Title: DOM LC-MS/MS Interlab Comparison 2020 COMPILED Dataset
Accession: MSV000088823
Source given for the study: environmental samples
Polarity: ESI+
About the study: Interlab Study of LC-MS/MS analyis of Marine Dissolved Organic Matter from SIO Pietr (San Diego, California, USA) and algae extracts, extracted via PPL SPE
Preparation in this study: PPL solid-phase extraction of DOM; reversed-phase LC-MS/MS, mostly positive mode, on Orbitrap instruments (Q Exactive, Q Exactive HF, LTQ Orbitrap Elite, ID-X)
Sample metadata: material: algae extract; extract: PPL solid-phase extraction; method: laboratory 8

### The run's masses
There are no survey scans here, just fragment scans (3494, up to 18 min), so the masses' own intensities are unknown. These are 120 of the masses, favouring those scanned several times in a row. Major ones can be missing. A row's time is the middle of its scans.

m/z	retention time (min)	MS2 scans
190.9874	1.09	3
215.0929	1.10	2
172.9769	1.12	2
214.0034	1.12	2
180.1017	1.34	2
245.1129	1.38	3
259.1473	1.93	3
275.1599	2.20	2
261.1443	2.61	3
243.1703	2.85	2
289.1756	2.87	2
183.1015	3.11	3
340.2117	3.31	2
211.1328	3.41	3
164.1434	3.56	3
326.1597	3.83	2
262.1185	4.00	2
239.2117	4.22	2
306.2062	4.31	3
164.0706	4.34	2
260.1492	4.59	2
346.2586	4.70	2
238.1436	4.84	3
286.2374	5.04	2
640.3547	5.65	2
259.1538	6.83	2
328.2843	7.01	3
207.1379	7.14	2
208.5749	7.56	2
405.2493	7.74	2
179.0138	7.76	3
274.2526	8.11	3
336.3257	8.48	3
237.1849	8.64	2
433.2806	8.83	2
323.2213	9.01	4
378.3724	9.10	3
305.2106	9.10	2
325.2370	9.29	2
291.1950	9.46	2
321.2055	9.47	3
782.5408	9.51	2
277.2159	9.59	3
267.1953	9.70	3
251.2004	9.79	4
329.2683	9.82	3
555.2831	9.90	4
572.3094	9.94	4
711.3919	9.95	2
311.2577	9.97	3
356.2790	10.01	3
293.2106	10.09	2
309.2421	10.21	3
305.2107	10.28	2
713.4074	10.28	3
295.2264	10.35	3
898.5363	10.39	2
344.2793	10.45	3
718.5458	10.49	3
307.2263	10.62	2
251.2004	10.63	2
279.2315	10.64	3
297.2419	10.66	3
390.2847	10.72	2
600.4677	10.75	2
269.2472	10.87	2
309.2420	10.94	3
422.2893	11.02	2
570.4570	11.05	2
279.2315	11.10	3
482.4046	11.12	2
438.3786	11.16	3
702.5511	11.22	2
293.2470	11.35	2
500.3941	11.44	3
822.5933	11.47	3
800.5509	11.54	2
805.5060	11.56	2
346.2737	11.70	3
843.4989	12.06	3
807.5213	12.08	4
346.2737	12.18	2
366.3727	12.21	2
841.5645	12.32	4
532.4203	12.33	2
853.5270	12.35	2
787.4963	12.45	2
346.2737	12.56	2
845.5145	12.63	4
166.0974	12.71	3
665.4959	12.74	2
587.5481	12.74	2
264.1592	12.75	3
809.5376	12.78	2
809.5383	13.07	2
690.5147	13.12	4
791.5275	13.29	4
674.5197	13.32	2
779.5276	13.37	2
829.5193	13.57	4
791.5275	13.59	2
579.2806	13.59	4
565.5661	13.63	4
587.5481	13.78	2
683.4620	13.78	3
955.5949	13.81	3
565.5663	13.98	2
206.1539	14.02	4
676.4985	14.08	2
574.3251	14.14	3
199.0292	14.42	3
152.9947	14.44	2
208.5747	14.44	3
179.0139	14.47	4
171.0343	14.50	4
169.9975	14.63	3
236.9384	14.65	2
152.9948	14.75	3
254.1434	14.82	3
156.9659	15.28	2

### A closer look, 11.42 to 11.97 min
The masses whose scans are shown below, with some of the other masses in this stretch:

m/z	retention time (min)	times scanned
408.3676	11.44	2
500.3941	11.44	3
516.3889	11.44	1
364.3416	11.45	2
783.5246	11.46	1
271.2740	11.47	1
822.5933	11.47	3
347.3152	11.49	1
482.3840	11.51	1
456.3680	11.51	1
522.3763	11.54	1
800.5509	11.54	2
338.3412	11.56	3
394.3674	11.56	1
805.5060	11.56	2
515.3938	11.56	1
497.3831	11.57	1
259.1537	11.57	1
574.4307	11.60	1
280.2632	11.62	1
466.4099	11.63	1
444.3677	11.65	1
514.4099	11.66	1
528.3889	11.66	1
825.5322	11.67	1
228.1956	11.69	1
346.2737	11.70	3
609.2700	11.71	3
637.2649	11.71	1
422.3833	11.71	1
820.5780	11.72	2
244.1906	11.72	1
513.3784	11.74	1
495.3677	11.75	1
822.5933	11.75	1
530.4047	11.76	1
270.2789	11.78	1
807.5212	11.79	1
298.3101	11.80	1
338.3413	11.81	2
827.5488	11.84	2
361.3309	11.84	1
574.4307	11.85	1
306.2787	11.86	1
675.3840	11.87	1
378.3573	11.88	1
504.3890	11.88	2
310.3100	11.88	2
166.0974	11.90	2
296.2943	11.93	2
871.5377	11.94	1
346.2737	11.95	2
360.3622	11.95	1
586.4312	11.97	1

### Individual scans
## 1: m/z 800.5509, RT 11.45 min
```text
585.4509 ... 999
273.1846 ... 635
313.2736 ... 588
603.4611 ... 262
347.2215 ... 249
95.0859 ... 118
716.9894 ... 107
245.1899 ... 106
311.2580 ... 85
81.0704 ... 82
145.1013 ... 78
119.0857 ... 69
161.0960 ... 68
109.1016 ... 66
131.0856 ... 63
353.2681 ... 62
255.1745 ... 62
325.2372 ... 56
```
Small ions: 161.0960 C11H13O+, 145.1013 C11H13+, 131.0856 C10H11+, 119.0857 C9H11+, 109.1016 C8H13+, 95.0859 C7H11+, 81.0704 C6H9+. Formula: undetermined. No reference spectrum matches.

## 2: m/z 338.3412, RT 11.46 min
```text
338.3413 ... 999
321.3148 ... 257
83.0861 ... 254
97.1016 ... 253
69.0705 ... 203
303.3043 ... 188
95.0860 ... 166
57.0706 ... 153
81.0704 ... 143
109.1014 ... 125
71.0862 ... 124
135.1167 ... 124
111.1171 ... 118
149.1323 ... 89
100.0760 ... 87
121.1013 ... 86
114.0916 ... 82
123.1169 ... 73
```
Ion C22H44NO+, likely [M+H]+ of C22H43NO; structure open. Confidence 0.95. Class: Fatty Acyls.
Assigned peaks: 338.3413 C22H44NO+ precursor | 321.3148 C22H41O+ (NH3 lost) | 303.3043 C22H39+ (H2O + NH3 lost) | 149.1323 C11H17+ | 135.1167 C10H15+ | 123.1169 C9H15+ | 121.1013 C9H13+ | 114.0916 C6H12NO+ | 111.1171 C8H15+ | 109.1014 C8H13+ | 100.0760 C5H10NO+ | 97.1016 C7H13+ | 95.0860 C7H11+ | 83.0861 C6H11+ | 81.0704 C6H9+ | 71.0862 C5H11+ | 69.0705 C5H9+ | 57.0706 C4H9+

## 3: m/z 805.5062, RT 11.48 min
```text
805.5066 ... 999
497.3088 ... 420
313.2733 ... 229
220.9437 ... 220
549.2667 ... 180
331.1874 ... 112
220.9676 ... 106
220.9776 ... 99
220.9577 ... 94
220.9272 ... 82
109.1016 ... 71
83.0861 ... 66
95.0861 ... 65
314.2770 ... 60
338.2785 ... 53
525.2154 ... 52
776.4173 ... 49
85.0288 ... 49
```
Ion C43H74NaO12+, likely [M+Na]+ of C43H74O12; structure open. This scan alone may not settle the call. Confidence 0.78.
Assigned peaks: 805.5066 C43H74NaO12+ precursor | 549.2667 C27H42NaO10+ | 497.3088 C25H46NaO8+ | 313.2733 C19H37O3+ | 109.1016 C8H13+ | 95.0861 C7H11+ | 85.0288 C4H5O2+ | 83.0861 C6H11+

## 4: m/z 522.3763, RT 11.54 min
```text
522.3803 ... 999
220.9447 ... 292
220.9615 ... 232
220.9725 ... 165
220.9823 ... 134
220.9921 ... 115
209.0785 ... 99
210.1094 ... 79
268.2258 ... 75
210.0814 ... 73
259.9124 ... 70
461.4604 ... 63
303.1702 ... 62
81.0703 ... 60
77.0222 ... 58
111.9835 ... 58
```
The ion is C28H53NNaO6+. This ion alone may not settle the call.

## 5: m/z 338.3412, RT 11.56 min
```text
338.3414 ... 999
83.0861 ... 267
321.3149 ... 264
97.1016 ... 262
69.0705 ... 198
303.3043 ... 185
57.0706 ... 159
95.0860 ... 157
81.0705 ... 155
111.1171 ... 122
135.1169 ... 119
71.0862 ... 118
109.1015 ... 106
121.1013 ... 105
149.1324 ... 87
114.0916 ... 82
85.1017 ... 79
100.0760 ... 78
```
Ion C22H44NO+, likely [M+H]+ of C22H43NO; structure open. Confidence 0.96. Class: Fatty Acyls.
Assigned peaks: 338.3414 C22H44NO+ precursor | 321.3149 C22H41O+ (NH3 lost) | 303.3043 C22H39+ (H2O + NH3 lost) | 149.1324 C11H17+ | 135.1169 C10H15+ | 121.1013 C9H13+ | 114.0916 C6H12NO+ | 111.1171 C8H15+ | 109.1015 C8H13+ | 100.0760 C5H10NO+ | 97.1016 C7H13+ | 95.0860 C7H11+ | 85.1017 C6H13+ | 83.0861 C6H11+ | 81.0705 C6H9+ | 71.0862 C5H11+ | 69.0705 C5H9+ | 57.0706 C4H9+

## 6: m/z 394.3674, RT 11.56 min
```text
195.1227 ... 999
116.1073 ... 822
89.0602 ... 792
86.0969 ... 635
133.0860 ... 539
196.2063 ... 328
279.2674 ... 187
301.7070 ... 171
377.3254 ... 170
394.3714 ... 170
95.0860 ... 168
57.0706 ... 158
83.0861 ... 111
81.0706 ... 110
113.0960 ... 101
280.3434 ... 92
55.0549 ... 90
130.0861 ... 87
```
Best ion formula, uncertain: C25H48NO2+. This scan alone may not settle the call. Confidence 0.69.
Assigned peaks: 394.3714 C25H48NO2+ precursor | 196.2063 C13H26N+ | 130.0861 C6H12NO2+ | 116.1073 C6H14NO+ | 113.0960 C7H13O+ | 95.0860 C7H11+ | 86.0969 C5H12N+ | 83.0861 C6H11+ | 81.0706 C6H9+ | 57.0706 C4H9+ | 55.0549 C4H7+

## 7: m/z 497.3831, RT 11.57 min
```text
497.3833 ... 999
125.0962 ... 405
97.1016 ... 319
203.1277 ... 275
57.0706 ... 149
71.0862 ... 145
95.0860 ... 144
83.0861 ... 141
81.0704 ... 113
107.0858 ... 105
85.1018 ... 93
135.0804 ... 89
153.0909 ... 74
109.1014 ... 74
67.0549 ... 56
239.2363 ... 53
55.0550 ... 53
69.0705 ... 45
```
Best ion formula, uncertain: C29H53O6+.
Assigned peaks: 497.3833 C29H53O6+ precursor | 203.1277 C10H19O4+ | 153.0909 C9H13O2+ | 135.0804 C9H11O+ | 125.0962 C8H13O+ | 109.1014 C8H13+ | 107.0858 C8H11+ | 97.1016 C7H13+ | 95.0860 C7H11+ | 85.1018 C6H13+ | 83.0861 C6H11+ | 81.0704 C6H9+ | 71.0862 C5H11+ | 69.0705 C5H9+ | 67.0549 C5H7+ | 57.0706 C4H9+ | 55.0550 C4H7+

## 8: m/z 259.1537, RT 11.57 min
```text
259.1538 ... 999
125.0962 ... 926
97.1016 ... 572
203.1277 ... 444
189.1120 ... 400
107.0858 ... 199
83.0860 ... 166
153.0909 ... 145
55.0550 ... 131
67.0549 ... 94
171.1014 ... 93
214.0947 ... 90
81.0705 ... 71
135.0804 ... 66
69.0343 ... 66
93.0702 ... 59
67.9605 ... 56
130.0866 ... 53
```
Ion C13H23O5+, likely [M+H]+ of C13H22O5; structure open. Confidence 0.86.
Assigned peaks: 259.1538 C13H23O5+ precursor | 203.1277 C10H19O4+ (C3H4O lost) | 189.1120 C9H17O4+ (C4H6O lost) | 171.1014 C9H15O3+ (C4H8O2 lost) | 153.0909 C9H13O2+ | 135.0804 C9H11O+ | 125.0962 C8H13O+ | 107.0858 C8H11+ | 97.1016 C7H13+ | 93.0702 C7H9+ | 83.0860 C6H11+ | 81.0705 C6H9+ | 69.0343 C4H5O+ | 67.0549 C5H7+ | 55.0550 C4H7+
Structure candidates for C13H22O5 [M+H]+, most likely first: COC(=O)CCCCCCCC(=O)OCC1CO1 (in silico) 0.05 | 9-[(3-methyloxiran-2-yl)methoxy]-9-oxononanoic acid, CC1OC1COC(=O)CCCCCCCC(=O)O 0.04 | 10-(oxiran-2-ylmethoxy)-10-oxodecanoic acid, O=C(O)CCCCCCCCC(=O)OCC1CO1 0.03 | other 0.88

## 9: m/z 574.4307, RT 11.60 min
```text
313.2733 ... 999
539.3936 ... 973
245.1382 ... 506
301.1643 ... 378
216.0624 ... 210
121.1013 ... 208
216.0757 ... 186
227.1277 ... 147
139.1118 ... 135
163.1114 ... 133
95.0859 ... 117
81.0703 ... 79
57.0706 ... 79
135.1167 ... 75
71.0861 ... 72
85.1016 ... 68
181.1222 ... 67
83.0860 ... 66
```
Best ion formula, uncertain: C31H60NO8+.
Assigned peaks: 539.3936 C31H55O7+ (H2O + NH3 lost) | 313.2733 C19H37O3+ | 301.1643 C15H25O6+ | 245.1382 C12H21O5+ | 227.1277 C12H19O4+ | 216.0624 C9H12O6+• | 181.1222 C11H17O2+ | 163.1114 C11H15O+ | 139.1118 C9H15O+ | 135.1167 C10H15+ | 121.1013 C9H13+ | 95.0859 C7H11+ | 85.1016 C6H13+ | 83.0860 C6H11+ | 81.0703 C6H9+ | 71.0861 C5H11+ | 57.0706 C4H9+

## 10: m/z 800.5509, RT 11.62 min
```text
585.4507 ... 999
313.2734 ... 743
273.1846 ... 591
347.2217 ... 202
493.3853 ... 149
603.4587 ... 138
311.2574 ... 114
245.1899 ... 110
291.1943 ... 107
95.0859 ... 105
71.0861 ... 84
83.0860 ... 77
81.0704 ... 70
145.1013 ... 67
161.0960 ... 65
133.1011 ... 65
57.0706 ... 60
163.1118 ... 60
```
Appears at about the same time as scan 3, and together they fit one molecule, C43H74O12, as [M+Na]+ there and [M+NH4]+ here. So this ion is probably C43H78NO12+.
Assigned peaks: 347.2217 C21H31O4+ | 313.2734 C19H37O3+ | 273.1846 C18H25O2+ | 245.1899 C17H25O+ | 163.1118 C11H15O+ | 161.0960 C11H13O+ | 145.1013 C11H13+ | 133.1011 C10H13+ | 95.0859 C7H11+ | 83.0860 C6H11+ | 81.0704 C6H9+ | 71.0861 C5H11+ | 57.0706 C4H9+

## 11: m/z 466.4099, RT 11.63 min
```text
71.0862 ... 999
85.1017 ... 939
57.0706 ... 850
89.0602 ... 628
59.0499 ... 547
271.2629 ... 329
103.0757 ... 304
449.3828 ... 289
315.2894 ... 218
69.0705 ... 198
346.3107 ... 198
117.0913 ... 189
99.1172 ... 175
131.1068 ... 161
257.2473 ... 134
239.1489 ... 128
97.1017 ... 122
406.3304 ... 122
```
[M+NH4]+ of C25H52O6; a weak lead is CCCCCCCCCCCCCCCOCCOCCOCCOCCOCCO or something close to it. Confidence 0.50. Class: Organooxygen compounds.
Assigned peaks: 239.1489 C10H23O6+ | 131.1068 C7H15O2+ | 117.0913 C6H13O2+ | 103.0757 C5H11O2+ | 99.1172 C7H15+ | 97.1017 C7H13+ | 85.1017 C6H13+ | 71.0862 C5H11+ | 69.0705 C5H9+ | 59.0499 C3H7O+ | 57.0706 C4H9+
Structure candidates for C25H52O6 [M+NH4]+, most likely first: CCCCCCCCCCCCCCCOCCOCCOCCOCCOCCO 0.12 | CCCCCCCCCCCCCOCC(C)OCC(C)OCCOCCOCCO 0.05 | other 0.83

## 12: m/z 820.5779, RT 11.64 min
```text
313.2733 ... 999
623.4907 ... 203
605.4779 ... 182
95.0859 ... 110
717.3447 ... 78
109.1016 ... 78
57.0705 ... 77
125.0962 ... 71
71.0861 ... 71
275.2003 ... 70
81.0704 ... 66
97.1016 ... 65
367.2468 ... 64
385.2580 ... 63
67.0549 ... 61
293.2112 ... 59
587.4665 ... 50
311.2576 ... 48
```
Small ions: 125.0962 C8H13O+, 109.1016 C8H13+, 97.1016 C7H13+, 95.0859 C7H11+, 81.0704 C6H9+, 71.0861 C5H11+. Formula: undetermined. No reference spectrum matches.

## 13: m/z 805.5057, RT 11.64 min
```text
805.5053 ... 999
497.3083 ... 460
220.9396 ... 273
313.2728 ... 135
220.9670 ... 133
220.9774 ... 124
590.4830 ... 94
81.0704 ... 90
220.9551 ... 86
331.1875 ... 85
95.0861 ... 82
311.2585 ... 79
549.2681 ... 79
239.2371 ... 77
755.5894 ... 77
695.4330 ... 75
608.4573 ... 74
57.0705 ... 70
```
Ion C43H74NaO12+, likely [M+Na]+ of C43H74O12; structure open. This scan alone may not settle the call. Confidence 0.85.
Assigned peaks: 805.5053 C43H74NaO12+ precursor | 549.2681 C27H42NaO10+ | 497.3083 C25H46NaO8+ | 311.2585 C19H35O3+ | 239.2371 C16H31O+ | 95.0861 C7H11+ | 81.0704 C6H9+ | 57.0705 C4H9+

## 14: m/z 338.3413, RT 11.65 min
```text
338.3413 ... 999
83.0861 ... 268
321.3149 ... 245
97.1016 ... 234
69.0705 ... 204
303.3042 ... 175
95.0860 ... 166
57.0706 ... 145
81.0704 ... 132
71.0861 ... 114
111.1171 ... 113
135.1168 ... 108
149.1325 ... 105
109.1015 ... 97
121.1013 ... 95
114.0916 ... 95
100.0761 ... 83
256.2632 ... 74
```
Ion C22H44NO+, likely [M+H]+ of C22H43NO; structure open. Confidence 0.96. Class: Fatty Acyls.
Assigned peaks: 338.3413 C22H44NO+ precursor | 321.3149 C22H41O+ (NH3 lost) | 303.3042 C22H39+ (H2O + NH3 lost) | 256.2632 C16H34NO+ (C6H10 lost) | 149.1325 C11H17+ | 135.1168 C10H15+ | 121.1013 C9H13+ | 114.0916 C6H12NO+ | 111.1171 C8H15+ | 109.1015 C8H13+ | 100.0761 C5H10NO+ | 97.1016 C7H13+ | 95.0860 C7H11+ | 83.0861 C6H11+ | 81.0704 C6H9+ | 71.0861 C5H11+ | 69.0705 C5H9+ | 57.0706 C4H9+

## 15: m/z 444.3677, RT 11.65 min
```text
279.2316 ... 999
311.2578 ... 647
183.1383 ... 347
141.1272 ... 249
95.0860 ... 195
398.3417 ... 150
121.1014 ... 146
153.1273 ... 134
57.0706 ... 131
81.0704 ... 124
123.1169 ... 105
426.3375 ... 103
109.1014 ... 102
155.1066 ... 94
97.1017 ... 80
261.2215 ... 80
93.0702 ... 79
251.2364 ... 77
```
Ion C25H50NO5+, likely [M+NH4]+ of C25H46O5; structure open. This scan alone may not settle the call. Confidence 0.72.
Assigned peaks: 311.2578 C19H35O3+ | 183.1383 C11H19O2+ | 155.1066 C9H15O2+ | 153.1273 C10H17O+ | 141.1272 C9H17O+ | 123.1169 C9H15+ | 121.1014 C9H13+ | 109.1014 C8H13+ | 97.1017 C7H13+ | 95.0860 C7H11+ | 93.0702 C7H9+ | 81.0704 C6H9+ | 57.0706 C4H9+

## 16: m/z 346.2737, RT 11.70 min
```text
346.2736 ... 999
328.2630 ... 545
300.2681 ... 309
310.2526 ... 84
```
The ion is C22H36NO2+.

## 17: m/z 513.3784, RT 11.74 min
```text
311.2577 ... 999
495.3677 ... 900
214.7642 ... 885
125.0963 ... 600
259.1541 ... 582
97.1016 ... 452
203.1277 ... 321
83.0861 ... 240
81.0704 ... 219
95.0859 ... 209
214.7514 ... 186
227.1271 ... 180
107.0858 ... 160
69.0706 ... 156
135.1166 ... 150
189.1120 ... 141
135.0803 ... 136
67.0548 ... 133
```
Ion C29H53O7+, likely [M+H]+ of C29H52O7; structure open. Confidence 0.90. Class: Glycerolipids.
Assigned peaks: 495.3677 C29H51O6+ (H2O lost) | 311.2577 C19H35O3+ | 259.1541 C13H23O5+ | 203.1277 C10H19O4+ | 189.1120 C9H17O4+ | 135.1166 C10H15+ | 135.0803 C9H11O+ | 125.0963 C8H13O+ | 107.0858 C8H11+ | 97.1016 C7H13+ | 95.0859 C7H11+ | 83.0861 C6H11+ | 81.0704 C6H9+ | 69.0706 C5H9+ | 67.0548 C5H7+

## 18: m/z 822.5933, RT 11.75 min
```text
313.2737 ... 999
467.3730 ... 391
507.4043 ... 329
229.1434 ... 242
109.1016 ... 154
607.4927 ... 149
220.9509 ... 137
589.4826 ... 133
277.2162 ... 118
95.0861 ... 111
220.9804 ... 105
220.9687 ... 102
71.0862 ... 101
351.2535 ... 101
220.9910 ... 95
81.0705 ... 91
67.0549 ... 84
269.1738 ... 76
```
Ion C43H84NO13+, likely [M+NH4]+ of C43H80O13; structure open. Confidence 0.75.
Assigned peaks: 467.3730 C28H51O5+ | 351.2535 C21H35O4+ | 313.2737 C19H37O3+ | 277.2162 C18H29O2+ | 229.1434 C12H21O4+ | 220.9804 C5H3NO9+• | 109.1016 C8H13+ | 95.0861 C7H11+ | 81.0705 C6H9+ | 71.0862 C5H11+ | 67.0549 C5H7+

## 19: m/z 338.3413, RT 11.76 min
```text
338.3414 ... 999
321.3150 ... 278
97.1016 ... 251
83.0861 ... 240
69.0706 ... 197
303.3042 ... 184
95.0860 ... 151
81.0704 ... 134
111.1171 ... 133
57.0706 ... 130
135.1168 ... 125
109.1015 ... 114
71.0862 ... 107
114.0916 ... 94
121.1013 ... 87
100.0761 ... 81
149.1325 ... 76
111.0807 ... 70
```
Ion C22H44NO+, likely [M+H]+ of C22H43NO; structure open. Confidence 0.96. Class: Fatty Acyls.
Assigned peaks: 338.3414 C22H44NO+ precursor | 321.3150 C22H41O+ (NH3 lost) | 303.3042 C22H39+ (H2O + NH3 lost) | 149.1325 C11H17+ | 135.1168 C10H15+ | 121.1013 C9H13+ | 114.0916 C6H12NO+ | 111.1171 C8H15+ | 111.0807 C7H11O+ | 109.1015 C8H13+ | 100.0761 C5H10NO+ | 97.1016 C7H13+ | 95.0860 C7H11+ | 83.0861 C6H11+ | 81.0704 C6H9+ | 71.0862 C5H11+ | 69.0706 C5H9+ | 57.0706 C4H9+

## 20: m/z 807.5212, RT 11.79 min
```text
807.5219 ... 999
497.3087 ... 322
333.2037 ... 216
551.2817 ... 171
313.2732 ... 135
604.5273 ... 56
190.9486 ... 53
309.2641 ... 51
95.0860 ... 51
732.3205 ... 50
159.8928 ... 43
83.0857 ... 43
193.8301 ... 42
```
Best ion formula, uncertain: C43H76NaO12+. Confidence 0.69.
Assigned peaks: 807.5219 C43H76NaO12+ precursor | 497.3087 C25H46NaO8+ | 333.2037 C18H30NaO4+ | 95.0860 C7H11+ | 83.0857 C6H11+

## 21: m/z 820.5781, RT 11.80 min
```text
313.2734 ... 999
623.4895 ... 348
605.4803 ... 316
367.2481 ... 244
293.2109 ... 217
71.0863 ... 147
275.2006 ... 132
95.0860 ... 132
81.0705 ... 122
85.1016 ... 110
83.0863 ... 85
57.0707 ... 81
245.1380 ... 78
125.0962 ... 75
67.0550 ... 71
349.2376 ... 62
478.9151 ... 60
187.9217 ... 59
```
Small ions: 125.0962 C8H13O+, 95.0860 C7H11+, 85.1016 C6H13+. Formula: undetermined. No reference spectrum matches.

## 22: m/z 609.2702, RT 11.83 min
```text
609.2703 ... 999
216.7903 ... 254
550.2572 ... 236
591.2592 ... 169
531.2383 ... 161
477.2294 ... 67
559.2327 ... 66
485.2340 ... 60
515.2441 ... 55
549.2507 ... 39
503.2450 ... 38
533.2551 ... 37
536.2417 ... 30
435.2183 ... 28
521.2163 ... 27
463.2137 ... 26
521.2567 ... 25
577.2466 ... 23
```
Best ion formula, uncertain: C35H37N4O6+. Confidence 0.60. Class: Tetrapyrroles and derivatives.
Assigned peaks: 609.2703 C35H37N4O6+ precursor | 577.2466 C34H33N4O5+ (CH4O lost) | 550.2572 C33H34N4O4+• | 549.2507 C33H33N4O4+ (C2H4O2 lost) | 536.2417 C32H32N4O4+• | 533.2551 C33H33N4O3+ (C2H4O3 lost) | 531.2383 C30H33N3O6+• | 521.2567 C32H33N4O3+ (C3H4O3 lost) | 477.2294 C30H29N4O2+ | 463.2137 C29H27N4O2+

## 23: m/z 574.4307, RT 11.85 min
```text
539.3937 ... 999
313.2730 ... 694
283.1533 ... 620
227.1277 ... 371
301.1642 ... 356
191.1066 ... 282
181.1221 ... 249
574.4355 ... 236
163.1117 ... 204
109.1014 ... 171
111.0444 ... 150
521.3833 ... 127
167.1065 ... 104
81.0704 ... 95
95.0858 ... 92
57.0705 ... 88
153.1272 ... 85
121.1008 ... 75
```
Best ion formula, uncertain: C31H60NO8+.
Assigned peaks: 574.4355 C31H60NO8+ precursor | 539.3937 C31H55O7+ (H2O + NH3 lost) | 521.3833 C31H53O6+ (2 H2O + NH3 lost) | 301.1642 C15H25O6+ | 227.1277 C12H19O4+ | 191.1066 C12H15O2+ | 181.1221 C11H17O2+ | 167.1065 C10H15O2+ | 163.1117 C11H15O+ | 153.1272 C10H17O+ | 121.1008 C9H13+ | 111.0444 C6H7O2+ | 109.1014 C8H13+ | 95.0858 C7H11+ | 81.0704 C6H9+ | 57.0705 C4H9+

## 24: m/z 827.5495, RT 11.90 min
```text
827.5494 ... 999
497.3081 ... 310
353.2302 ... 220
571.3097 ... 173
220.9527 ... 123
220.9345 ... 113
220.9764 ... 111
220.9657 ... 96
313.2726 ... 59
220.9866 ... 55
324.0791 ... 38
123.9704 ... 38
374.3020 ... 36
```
Best ion formula, uncertain: C43H80NaO13+. This ion alone may not settle the call. Confidence 0.68.
Assigned peaks: 827.5494 C43H80NaO13+ precursor | 571.3097 C27H48NaO11+ | 497.3081 C25H46NaO8+ | 353.2302 C18H34NaO5+

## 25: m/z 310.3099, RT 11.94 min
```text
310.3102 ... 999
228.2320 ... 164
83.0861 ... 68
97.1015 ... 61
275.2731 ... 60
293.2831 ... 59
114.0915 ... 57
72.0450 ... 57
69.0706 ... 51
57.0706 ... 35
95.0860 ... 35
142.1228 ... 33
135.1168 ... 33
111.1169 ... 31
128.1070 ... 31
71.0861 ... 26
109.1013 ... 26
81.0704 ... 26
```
A weak lead: FA 20:1 amide, C20H39NO, [M+H]+. Confidence 0.50.
Assigned peaks: 310.3102 C20H40NO+ precursor | 275.2731 C20H35+ (H2O + NH3 lost) | 228.2320 C14H30NO+ (C6H10 lost) | 142.1228 C8H16NO+ | 135.1168 C10H15+ | 128.1070 C7H14NO+ | 114.0915 C6H12NO+ | 111.1169 C8H15+ | 109.1013 C8H13+ | 97.1015 C7H13+ | 95.0860 C7H11+ | 83.0861 C6H11+ | 81.0704 C6H9+ | 72.0450 C3H6NO+ | 71.0861 C5H11+ | 69.0706 C5H9+ | 57.0706 C4H9+

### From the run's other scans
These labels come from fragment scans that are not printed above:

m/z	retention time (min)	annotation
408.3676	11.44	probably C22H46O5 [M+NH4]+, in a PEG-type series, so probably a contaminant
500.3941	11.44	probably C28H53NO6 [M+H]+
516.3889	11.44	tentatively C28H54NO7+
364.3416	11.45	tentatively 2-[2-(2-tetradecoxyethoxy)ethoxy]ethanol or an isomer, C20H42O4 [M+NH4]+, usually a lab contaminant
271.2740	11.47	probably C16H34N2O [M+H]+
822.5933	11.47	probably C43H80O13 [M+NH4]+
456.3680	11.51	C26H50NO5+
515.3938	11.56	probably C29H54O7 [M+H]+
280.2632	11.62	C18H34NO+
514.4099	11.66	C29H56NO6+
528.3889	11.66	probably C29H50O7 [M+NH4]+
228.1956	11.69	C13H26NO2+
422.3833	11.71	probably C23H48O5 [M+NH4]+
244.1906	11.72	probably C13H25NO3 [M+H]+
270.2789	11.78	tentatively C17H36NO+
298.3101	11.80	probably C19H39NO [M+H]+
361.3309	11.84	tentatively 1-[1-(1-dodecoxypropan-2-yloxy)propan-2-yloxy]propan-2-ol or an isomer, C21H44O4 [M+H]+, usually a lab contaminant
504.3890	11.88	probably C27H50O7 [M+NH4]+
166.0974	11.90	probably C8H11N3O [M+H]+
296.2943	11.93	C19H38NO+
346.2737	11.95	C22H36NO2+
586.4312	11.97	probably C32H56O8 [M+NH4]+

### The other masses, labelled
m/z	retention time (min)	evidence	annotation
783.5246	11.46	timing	probably [M+H]+ of the molecule that gives 800.5509 (C43H74O12)
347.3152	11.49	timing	probably [M+H]+ of the molecule that gives 364.3416 (tentatively 2-[2-(2-tetradecoxyethoxy)ethoxy]ethanol or an isomer), usually a lab contaminant
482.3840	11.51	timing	probably [M+H-H2O]+ of the molecule that gives 500.3941 (C28H53NO6)
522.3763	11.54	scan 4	probably C28H53NNaO6+
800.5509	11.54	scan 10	probably C43H74O12 [M+NH4]+
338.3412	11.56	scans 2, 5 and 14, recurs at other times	probably C22H43NO [M+H]+ (perhaps background, or a peak's tail)
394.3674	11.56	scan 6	tentatively C25H48NO2+
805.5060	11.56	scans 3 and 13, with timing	probably [M+Na]+ of the molecule that gives 800.5509 (C43H74O12)
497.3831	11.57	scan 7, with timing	probably [M+H-H2O]+ of the molecule that gives 515.3938 (C29H54O7)
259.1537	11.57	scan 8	probably C13H22O5 [M+H]+
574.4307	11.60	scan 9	tentatively C31H60NO8+
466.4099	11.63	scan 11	tentatively CCCCCCCCCCCCCCCOCCOCCOCCOCCOCCO or an isomer, C25H52O6 [M+NH4]+, usually a lab contaminant
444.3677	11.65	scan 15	probably C25H46O5 [M+NH4]+
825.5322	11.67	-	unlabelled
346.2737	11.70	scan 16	probably C22H36NO2+
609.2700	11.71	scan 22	tentatively C35H37N4O6+
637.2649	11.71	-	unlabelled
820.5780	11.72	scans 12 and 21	unlabelled
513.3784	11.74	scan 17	probably C29H52O7 [M+H]+
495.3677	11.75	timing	probably [M+H-H2O]+ of the molecule that gives 513.3784 (C29H52O7)
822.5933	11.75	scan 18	probably C43H80O13 [M+NH4]+
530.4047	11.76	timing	probably [M+NH4]+ of the molecule that gives 513.3784 (C29H52O7)
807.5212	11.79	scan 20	tentatively C43H76NaO12+
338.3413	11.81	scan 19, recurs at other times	probably C22H43NO [M+H]+ (perhaps background, or a peak's tail)
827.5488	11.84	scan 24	tentatively C43H80NaO13+
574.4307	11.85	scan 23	tentatively C31H60NO8+
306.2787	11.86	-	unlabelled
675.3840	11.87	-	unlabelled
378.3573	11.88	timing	probably [M+NH4]+ of the molecule that gives 361.3309 (C21H44O4), usually a lab contaminant
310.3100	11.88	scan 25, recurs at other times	tentatively FA 20:1 amide, C20H39NO [M+H]+, usually a lab contaminant (perhaps background, or a peak's tail)
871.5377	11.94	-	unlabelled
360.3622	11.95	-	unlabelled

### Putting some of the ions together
- At 11.44 min, 2 masses probably come from one molecule, C28H53NO6: 500.3941 [M+H]+ and 482.3840 [M+H-H2O]+.
- At 11.45 min, 2 masses probably come from one molecule, tentatively 2-[2-(2-tetradecoxyethoxy)ethoxy]ethanol or an isomer (C20H42O4), usually a lab contaminant: 364.3416 [M+NH4]+ and 347.3152 [M+H]+.
- At 11.54 min, 3 masses probably come from one molecule, C43H74O12: 800.5509 [M+NH4]+, 783.5246 [M+H]+ and 805.5060 [M+Na]+.
- At 11.56 min, 2 masses probably come from one molecule, C29H54O7: 515.3938 [M+H]+ and 497.3831 [M+H-H2O]+.
- At 11.74 min, 3 masses probably come from one molecule, C29H52O7: 513.3784 [M+H]+, 530.4047 [M+NH4]+ and 495.3677 [M+H-H2O]+.
- At 11.84 min, 2 masses probably come from one molecule, tentatively 1-[1-(1-dodecoxypropan-2-yloxy)propan-2-yloxy]propan-2-ol or an isomer (C21H44O4), usually a lab contaminant: 361.3309 [M+H]+ and 378.3573 [M+NH4]+.